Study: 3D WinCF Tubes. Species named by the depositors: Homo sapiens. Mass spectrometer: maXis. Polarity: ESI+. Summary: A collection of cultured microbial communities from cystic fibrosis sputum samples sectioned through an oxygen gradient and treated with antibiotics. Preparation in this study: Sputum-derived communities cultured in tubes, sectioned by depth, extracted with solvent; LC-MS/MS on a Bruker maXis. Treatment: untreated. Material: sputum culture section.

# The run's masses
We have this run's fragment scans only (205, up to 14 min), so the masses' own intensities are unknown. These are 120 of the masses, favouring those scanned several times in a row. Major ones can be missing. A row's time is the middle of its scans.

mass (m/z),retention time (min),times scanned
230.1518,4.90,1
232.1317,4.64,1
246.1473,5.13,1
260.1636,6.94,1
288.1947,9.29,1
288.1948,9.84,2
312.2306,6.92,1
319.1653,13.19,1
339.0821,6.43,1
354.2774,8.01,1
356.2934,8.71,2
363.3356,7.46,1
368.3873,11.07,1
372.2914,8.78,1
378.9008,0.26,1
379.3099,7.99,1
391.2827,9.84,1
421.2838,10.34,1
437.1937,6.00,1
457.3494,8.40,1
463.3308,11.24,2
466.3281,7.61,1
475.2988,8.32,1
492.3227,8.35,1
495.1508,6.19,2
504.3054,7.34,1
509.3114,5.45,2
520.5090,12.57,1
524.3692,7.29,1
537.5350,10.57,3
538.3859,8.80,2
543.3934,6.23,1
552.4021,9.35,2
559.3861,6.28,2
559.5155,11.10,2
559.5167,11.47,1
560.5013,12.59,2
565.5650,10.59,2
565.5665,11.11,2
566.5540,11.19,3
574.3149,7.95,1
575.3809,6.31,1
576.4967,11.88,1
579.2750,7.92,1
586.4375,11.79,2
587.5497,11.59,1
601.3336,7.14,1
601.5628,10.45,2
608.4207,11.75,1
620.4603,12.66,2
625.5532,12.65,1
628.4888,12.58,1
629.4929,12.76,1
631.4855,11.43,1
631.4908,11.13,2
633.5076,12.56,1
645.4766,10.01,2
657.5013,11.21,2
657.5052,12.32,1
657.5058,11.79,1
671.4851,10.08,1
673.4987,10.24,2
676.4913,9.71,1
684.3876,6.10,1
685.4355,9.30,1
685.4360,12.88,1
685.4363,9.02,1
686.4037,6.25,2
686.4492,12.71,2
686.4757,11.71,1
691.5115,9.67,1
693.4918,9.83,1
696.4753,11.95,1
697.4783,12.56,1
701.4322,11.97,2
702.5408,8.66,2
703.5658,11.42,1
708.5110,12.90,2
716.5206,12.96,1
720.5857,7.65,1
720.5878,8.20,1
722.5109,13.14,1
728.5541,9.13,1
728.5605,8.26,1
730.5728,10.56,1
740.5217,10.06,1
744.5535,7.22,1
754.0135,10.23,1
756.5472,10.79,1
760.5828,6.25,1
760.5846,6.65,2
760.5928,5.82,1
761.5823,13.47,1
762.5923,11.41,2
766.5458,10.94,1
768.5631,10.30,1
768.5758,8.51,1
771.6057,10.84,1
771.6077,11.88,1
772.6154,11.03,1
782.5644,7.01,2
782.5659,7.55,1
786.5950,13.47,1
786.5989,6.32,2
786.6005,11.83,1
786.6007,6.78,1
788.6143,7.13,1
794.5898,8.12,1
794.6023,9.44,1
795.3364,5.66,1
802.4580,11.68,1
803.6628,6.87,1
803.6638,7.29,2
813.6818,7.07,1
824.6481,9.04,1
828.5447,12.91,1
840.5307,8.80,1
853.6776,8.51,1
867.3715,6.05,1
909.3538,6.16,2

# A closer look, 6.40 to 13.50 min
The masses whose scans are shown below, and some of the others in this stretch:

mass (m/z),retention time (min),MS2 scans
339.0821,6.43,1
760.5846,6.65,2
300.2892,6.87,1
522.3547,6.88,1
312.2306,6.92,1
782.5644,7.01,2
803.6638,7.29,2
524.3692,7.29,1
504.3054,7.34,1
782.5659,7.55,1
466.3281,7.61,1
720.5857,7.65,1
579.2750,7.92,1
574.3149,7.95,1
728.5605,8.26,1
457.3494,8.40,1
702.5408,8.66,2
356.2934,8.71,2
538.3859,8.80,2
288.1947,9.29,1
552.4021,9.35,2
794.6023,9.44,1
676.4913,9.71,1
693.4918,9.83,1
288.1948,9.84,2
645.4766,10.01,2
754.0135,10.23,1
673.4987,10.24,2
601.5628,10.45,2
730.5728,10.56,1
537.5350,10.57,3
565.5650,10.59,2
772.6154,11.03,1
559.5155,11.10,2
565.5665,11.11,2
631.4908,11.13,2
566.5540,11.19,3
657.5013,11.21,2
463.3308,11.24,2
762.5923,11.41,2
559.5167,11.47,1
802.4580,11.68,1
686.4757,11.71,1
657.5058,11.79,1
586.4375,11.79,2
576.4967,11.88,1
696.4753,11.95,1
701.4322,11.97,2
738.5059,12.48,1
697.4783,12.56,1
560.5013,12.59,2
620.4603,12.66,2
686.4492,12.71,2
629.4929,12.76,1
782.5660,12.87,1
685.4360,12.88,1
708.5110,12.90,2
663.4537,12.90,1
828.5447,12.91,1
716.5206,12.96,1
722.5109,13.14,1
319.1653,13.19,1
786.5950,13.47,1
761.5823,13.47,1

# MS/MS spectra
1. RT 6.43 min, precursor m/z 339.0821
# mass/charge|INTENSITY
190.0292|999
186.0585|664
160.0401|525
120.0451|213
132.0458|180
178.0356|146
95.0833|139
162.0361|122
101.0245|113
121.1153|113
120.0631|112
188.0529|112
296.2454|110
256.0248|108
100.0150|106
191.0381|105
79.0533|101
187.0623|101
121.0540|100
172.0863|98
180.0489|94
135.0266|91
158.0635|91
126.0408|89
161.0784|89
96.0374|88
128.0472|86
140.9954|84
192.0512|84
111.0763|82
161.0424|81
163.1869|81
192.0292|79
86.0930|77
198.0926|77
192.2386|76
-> Ion formula probably C15H19N2O3S2+. Estimated probability 0.81.
Peaks: 256.0248 C14H10NS2+; 198.0926 C10H16NOS+ (loss of C5H3NO2S); 192.0512 C7H14NOS2+ (loss of C8H5NO2); 188.0529 C11H10NS+ (loss of C4H9NO3S); 186.0585 C8H12NO2S+ (loss of C7H7NOS); 178.0356 C6H12NOS2+ (loss of C9H7NO2); 162.0361 C9H8NS+ (loss of C6H11NO3S); 160.0401 C9H6NO2+ (loss of C6H13NOS2); 158.0635 C7H12NOS+ (loss of C8H7NO2S); 135.0266 C8H7S+; 120.0451 C7H6NO+; 79.0533 C6H7+

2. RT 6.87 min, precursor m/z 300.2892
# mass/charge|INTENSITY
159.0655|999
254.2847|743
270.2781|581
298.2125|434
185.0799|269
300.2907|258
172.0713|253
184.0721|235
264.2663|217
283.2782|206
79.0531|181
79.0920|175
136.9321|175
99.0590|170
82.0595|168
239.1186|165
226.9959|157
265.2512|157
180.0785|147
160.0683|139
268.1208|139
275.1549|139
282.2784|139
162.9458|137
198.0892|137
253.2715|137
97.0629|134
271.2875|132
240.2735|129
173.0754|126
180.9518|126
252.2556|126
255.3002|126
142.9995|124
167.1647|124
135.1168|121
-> Ion formula probably C18H38NO2+. Some main peaks are unassigned, so the spectrum may be mixed.

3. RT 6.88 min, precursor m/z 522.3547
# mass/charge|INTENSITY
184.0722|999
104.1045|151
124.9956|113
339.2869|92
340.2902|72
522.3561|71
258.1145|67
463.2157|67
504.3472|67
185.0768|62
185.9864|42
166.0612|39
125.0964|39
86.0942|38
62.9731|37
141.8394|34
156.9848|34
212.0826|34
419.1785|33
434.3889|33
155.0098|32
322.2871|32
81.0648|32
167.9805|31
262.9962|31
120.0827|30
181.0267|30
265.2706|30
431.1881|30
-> The ion is C26H53NO7P+. Estimated probability 0.99.
Peaks: 522.3561 precursor; 504.3472 C26H51NO6P+ (loss of H2O); 339.2869 C21H39O3+ (loss of C5H14NO4P)

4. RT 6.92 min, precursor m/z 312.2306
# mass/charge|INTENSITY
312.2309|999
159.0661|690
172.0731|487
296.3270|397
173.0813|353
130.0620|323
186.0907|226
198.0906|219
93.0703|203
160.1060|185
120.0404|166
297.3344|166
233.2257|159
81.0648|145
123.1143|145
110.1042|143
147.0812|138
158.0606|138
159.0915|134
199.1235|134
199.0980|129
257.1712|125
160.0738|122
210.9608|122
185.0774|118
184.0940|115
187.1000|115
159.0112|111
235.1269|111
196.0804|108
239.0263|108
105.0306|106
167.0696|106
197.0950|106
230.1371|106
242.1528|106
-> Ion formula probably C21H30NO+. Some main peaks are unassigned, so the spectrum may be mixed.

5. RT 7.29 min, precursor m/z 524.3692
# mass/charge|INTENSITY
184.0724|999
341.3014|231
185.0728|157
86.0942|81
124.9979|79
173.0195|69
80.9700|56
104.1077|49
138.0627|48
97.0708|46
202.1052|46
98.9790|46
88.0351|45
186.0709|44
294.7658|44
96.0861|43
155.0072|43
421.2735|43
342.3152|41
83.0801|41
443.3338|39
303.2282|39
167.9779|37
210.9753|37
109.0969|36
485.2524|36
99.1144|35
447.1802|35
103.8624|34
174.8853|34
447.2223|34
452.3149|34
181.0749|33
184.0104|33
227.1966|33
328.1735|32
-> Fragments are those of a lysophosphatidylcholine. Mass fits LPC 18:0, C26H54NO7P, as [M+H]+. Branching and the place of the chain on the backbone are not determined.
Peaks: 342.3152 C24H40N+; 341.3014 C21H41O3+ (loss of C5H14NO4P); 202.1052 C9H16NO4+; 173.0195 C3H10O6P+; 104.1077 C5H14NO+

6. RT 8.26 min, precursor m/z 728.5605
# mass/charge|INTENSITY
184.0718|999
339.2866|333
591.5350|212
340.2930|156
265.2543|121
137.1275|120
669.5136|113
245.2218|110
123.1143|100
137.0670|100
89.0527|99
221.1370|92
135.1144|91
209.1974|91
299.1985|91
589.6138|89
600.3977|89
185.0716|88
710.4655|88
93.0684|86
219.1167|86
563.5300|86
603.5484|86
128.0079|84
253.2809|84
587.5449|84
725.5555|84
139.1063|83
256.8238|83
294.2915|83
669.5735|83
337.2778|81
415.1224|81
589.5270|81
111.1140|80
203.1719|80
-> Level 4: C41H79NO7P+.
Peaks: 669.5136 C39H74O6P+ (loss of C2H5NO); 600.3977 C32H59NO7P+ (loss of C9H20); 591.5350 C38H71O4+ (loss of C3H8NO3P); 589.5270 C35H74O4P+ (loss of C6H5NO3); 339.2866 C21H39O3+; 219.1167 C17H15+; 93.0684 C7H9+

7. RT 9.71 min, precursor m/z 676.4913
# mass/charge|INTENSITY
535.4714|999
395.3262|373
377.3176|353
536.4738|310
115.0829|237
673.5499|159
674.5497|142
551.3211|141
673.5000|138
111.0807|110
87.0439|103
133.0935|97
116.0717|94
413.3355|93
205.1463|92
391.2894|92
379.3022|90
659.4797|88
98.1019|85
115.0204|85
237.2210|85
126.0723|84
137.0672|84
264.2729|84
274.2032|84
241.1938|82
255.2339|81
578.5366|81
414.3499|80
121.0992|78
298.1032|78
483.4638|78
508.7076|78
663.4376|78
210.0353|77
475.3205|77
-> Fragments are those of a phosphatidylethanolamine. Mass fits PE 31:1, C36H70NO8P, as [M+H]+. Sum composition; the individual chains are not resolved.
Peaks: 535.4714 C34H63O4+ (loss of C2H8NO4P); 475.3205 C25H48O6P+; 395.3262 C21H48O4P+; 377.3176 C21H46O3P+; 298.1032 C10H21NO7P+; 241.1938 C18H25+; 237.2210 C16H29O+; 111.0807 C7H11O+; 87.0439 C4H7O2+

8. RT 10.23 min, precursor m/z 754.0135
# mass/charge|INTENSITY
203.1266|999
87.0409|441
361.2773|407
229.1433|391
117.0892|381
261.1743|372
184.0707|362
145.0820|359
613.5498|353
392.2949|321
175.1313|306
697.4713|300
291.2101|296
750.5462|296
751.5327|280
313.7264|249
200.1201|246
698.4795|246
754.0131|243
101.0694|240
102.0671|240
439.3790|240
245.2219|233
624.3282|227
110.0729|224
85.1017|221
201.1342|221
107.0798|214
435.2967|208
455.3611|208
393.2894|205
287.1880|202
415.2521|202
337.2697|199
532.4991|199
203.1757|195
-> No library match. No formula scored well. Fragments with one fitting formula: 107.0798 C3H11N2O2+, 101.0694 C4H9N2O+, 85.1017 C6H13+.

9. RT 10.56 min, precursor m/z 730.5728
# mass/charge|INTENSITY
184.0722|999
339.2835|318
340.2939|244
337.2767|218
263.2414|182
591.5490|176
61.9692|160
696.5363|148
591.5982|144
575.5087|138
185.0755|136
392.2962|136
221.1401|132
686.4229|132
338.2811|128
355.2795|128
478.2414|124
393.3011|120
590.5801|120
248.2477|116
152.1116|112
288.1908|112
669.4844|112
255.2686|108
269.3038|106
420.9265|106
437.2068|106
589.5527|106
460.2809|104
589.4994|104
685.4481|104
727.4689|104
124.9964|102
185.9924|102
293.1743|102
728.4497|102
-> Ion formula probably C41H81NO7P+. Estimated probability 0.67.
Peaks: 696.5363 C40H75NO6P+; 589.5527 C39H73O3+ (loss of C2H8NO4P); 460.2809 C23H43NO6P+; 293.1743 C17H25O4+; 255.2686 C17H35O+

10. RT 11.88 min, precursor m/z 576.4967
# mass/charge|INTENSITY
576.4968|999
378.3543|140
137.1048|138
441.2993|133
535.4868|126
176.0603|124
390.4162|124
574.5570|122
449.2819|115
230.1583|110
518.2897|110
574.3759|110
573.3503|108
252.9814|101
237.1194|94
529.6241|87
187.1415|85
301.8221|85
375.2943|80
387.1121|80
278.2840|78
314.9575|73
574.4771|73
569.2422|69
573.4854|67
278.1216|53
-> The ion is C34H67NNaO4+. Another ion of the same compound would help confirm this.

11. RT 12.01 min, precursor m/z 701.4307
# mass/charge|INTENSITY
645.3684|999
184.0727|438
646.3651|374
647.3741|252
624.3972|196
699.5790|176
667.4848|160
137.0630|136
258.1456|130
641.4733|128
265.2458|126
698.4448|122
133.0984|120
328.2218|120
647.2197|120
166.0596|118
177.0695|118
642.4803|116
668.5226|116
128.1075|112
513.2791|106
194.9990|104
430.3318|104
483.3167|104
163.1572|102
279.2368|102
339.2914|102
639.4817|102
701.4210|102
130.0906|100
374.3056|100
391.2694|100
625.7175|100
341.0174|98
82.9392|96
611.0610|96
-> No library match. No formula scored well. Precursor loses C4H8 to 645.3684. Fragments with one fitting formula: 128.1075 C7H14NO+.

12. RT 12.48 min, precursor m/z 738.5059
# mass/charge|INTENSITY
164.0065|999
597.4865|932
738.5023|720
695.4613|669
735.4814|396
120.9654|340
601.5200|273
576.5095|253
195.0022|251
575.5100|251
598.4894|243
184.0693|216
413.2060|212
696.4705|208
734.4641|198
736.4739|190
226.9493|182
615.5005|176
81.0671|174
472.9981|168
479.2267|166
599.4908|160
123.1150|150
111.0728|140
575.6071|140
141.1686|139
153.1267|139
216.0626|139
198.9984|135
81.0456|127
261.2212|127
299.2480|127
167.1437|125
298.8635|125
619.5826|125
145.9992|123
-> Ion formula probably C39H74NNaO8P+. Estimated probability 0.57.
Peaks: 738.5023 precursor; 695.4613 C37H69NaO8P+ (loss of C2H5N); 261.2212 C18H29O+; 195.0022 C3H9NaO6P+; 167.1437 C11H19O+; 164.0065 C2H8NNaO4P+; 153.1267 C10H17O+; 145.9992 C4H5NO3P+

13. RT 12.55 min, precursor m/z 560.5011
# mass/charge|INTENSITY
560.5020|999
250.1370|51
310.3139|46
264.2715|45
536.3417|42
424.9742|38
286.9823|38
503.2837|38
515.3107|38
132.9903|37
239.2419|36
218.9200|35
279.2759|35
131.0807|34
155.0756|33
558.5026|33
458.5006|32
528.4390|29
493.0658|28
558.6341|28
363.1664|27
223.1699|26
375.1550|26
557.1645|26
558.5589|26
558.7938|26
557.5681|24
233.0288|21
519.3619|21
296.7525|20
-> The ion is C34H67NNaO3+. Another ion of the same compound would help confirm this.

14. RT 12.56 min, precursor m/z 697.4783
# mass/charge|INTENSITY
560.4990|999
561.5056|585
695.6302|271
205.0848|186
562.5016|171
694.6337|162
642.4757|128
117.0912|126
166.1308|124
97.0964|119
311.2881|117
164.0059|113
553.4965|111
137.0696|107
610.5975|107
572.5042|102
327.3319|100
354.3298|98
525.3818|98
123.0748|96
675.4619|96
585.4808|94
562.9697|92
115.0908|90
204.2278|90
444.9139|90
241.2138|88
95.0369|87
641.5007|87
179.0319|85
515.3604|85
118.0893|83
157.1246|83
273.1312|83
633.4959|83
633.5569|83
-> Ion formula probably C37H71NaO8P+. Another ion of the same compound would help confirm this.

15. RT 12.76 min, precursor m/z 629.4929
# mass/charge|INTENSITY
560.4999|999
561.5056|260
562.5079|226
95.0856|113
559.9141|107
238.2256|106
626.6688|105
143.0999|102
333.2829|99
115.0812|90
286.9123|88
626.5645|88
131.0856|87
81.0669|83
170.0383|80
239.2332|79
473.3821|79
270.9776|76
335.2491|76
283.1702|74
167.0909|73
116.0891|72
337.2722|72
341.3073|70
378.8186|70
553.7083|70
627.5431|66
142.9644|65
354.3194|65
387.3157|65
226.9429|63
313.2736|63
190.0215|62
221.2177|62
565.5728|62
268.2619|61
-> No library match. No formula scored well. Fragments with one fitting formula: 131.0856 C10H11+, 95.0856 C7H11+.

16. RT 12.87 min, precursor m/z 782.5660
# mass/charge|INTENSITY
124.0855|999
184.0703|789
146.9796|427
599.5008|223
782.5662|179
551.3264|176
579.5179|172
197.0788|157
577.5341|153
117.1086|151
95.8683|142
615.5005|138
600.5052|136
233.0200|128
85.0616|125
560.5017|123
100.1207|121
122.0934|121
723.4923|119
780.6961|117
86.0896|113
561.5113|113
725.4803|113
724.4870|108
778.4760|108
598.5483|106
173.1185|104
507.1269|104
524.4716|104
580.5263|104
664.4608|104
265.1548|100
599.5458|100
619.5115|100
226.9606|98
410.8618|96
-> A weak lead: PC 34:1, C42H82NO8P, [M+Na]+. A better scan would help confirm this. Estimated probability 0.69.
Peaks: 782.5662 precursor; 724.4870 C38H72NNaO8P+ (loss of C4H10); 723.4923 C39H73NaO8P+ (loss of C3H9N); 664.4608 C36H68NNaO6P+ (loss of C6H14O2); 122.0934 C6H13NNa+

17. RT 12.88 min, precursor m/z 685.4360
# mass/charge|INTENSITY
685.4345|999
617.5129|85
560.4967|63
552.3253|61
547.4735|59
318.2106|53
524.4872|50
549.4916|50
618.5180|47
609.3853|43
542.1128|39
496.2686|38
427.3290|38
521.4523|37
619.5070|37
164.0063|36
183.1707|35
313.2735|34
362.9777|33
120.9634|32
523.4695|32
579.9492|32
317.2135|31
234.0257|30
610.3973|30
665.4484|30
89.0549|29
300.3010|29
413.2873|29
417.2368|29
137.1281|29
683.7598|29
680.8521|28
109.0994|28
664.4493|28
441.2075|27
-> The ion is C42H63NaO4P+. Another ion of the same compound would help confirm this.

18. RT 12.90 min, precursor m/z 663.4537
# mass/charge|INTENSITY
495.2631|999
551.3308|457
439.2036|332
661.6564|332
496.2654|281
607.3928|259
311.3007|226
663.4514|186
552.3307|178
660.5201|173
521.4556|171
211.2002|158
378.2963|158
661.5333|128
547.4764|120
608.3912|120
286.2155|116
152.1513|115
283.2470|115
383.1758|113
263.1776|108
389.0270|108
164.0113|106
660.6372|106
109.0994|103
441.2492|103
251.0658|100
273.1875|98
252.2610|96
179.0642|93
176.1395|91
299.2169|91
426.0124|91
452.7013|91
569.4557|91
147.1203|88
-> Tentatively Tris(2,4-di-tert-butylphenyl)phosphate, CC(C)(C)c1ccc(OP(=O)(Oc2ccc(C(C)(C)C)cc2C(C)(C)C)Oc2ccc(C(C)(C)C)cc2C(C)(C)C)c(C(C)(C)C)c1 or a related isomer (C42H63O4P, [M+H]+).

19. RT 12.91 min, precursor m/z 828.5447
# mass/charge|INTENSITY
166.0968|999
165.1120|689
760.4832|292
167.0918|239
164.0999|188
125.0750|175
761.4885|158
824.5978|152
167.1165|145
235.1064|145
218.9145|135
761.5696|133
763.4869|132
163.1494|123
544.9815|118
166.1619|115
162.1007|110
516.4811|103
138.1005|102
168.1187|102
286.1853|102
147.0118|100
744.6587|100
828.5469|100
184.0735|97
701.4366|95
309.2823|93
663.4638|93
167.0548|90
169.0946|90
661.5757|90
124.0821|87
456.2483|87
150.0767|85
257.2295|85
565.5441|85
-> A weak lead: PC 38:6, C46H80NO8P, [M+Na]+. Another ion of the same compound would help confirm this. Estimated probability 0.52.
Peaks: 828.5469 precursor; 760.4832 C41H72NNaO8P+ (loss of C5H8); 235.1064 C8H21NaO4P+; 167.0918 C6H15O5+; 165.1120 C7H17O4+; 150.0767 C5H12NO4+

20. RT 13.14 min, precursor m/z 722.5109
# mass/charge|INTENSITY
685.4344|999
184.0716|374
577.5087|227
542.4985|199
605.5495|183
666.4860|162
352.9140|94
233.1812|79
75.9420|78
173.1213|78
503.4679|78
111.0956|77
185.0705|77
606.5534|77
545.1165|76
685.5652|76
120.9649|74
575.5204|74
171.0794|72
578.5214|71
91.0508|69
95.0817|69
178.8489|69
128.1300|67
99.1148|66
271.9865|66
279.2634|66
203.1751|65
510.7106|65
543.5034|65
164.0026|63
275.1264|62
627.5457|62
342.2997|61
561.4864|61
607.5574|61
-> Ion formula probably C41H73NO7P+. A better scan would help confirm this. Estimated probability 0.72.
Peaks: 666.4860 C38H69NO6P+ (loss of C3H4O); 605.5495 C39H73O4+ (loss of C2NO3P); 561.4864 C36H65O4+ (loss of C5H8NO3P); 342.2997 C20H40NO3+; 171.0794 C12H11O+

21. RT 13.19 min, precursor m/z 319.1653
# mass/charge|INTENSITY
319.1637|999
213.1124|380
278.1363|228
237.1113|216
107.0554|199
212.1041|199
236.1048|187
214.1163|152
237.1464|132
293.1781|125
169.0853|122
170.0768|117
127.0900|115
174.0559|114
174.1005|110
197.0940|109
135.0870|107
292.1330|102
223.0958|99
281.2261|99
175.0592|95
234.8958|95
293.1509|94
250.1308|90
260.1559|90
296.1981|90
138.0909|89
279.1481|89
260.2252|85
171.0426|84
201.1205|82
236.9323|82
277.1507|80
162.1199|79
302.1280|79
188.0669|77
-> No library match. Formula candidates: C17H23N2O4+ 0.26.

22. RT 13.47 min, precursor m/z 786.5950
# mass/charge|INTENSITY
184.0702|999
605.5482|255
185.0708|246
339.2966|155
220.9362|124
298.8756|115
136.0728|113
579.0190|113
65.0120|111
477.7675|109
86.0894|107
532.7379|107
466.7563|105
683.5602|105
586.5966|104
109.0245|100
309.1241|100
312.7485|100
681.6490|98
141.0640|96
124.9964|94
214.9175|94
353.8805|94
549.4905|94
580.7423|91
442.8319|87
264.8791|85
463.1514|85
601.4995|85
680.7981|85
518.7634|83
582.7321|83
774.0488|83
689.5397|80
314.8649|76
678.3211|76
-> The ion is C44H85NO8P+. A better scan would help confirm this.

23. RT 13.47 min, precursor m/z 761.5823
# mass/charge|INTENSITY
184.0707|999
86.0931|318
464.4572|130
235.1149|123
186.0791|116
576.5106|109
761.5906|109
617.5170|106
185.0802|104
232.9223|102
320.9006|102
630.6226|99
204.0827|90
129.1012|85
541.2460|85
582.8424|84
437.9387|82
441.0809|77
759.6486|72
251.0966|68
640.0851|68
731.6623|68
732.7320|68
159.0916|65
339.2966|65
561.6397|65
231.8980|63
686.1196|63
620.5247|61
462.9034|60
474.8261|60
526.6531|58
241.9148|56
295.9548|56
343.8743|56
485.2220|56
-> Ion formula probably C41H82N2O8P+.

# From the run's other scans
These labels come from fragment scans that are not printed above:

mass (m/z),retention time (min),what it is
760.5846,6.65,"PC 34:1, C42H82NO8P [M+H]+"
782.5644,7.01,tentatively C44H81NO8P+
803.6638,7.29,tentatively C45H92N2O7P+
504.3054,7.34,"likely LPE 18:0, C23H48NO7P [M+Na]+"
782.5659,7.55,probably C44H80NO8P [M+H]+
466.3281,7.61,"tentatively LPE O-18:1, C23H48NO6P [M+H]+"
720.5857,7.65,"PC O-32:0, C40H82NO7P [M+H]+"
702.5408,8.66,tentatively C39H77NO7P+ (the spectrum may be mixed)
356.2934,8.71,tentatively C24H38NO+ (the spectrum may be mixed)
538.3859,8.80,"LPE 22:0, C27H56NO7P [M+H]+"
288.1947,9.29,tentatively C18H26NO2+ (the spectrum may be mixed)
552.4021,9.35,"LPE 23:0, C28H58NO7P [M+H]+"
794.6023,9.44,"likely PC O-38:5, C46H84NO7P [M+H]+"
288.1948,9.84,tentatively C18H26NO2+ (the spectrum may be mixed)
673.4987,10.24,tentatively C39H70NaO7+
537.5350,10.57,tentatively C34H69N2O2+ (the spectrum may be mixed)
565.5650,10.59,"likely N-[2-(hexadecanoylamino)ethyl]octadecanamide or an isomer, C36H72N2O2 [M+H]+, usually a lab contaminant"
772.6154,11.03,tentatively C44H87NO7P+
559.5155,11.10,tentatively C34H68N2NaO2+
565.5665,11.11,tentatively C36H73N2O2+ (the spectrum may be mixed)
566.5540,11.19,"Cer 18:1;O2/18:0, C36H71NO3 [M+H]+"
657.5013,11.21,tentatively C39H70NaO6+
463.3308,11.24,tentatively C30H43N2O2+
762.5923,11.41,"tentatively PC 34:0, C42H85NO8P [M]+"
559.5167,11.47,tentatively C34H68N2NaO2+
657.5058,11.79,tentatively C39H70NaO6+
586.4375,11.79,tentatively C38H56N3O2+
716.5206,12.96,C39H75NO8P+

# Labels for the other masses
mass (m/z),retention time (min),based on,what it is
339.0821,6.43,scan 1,tentatively C15H19N2O3S2+
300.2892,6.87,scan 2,tentatively C18H38NO2+ (the spectrum may be mixed)
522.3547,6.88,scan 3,C26H53NO7P+
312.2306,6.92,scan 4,tentatively C21H30NO+ (the spectrum may be mixed)
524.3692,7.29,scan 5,"LPC 18:0, C26H54NO7P [M+H]+"
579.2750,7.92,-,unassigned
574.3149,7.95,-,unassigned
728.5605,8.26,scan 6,C41H79NO7P+
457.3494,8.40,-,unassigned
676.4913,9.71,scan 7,"PE 31:1, C36H70NO8P [M+H]+"
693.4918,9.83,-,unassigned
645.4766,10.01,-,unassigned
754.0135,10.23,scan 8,unassigned
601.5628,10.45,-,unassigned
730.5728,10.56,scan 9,tentatively C41H81NO7P+
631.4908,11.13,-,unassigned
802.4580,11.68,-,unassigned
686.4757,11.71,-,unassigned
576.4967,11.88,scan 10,probably C34H67NNaO4+
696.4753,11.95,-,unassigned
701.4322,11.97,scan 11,unassigned
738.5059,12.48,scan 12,tentatively C39H74NNaO8P+
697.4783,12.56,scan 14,tentatively C37H71NaO8P+
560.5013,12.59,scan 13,probably C34H67NNaO3+
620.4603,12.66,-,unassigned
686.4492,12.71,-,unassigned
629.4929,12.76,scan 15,unassigned
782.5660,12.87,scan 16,"tentatively PC 34:1, C42H82NO8P [M+Na]+"
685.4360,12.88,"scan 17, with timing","probably [M+Na]+ of the molecule that gives 663.4537 (tentatively Tris(2,4-di-tert-butylphenyl)phosphate or an isomer), usually a lab contaminant"
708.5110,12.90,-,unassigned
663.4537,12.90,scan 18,"tentatively Tris(2,4-di-tert-butylphenyl)phosphate or an isomer, C42H63O4P [M+H]+, usually a lab contaminant"
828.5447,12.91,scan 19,"tentatively PC 38:6, C46H80NO8P [M+Na]+"
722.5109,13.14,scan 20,tentatively C41H73NO7P+
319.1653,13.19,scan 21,unassigned
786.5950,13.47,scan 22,probably C44H85NO8P+
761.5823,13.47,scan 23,tentatively C41H82N2O8P+

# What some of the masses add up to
- At 12.90 min, 2 masses probably come from one molecule, tentatively Tris(2,4-di-tert-butylphenyl)phosphate or an isomer (C42H63O4P), usually a lab contaminant: 663.4537 [M+H]+ and 685.4360 [M+Na]+.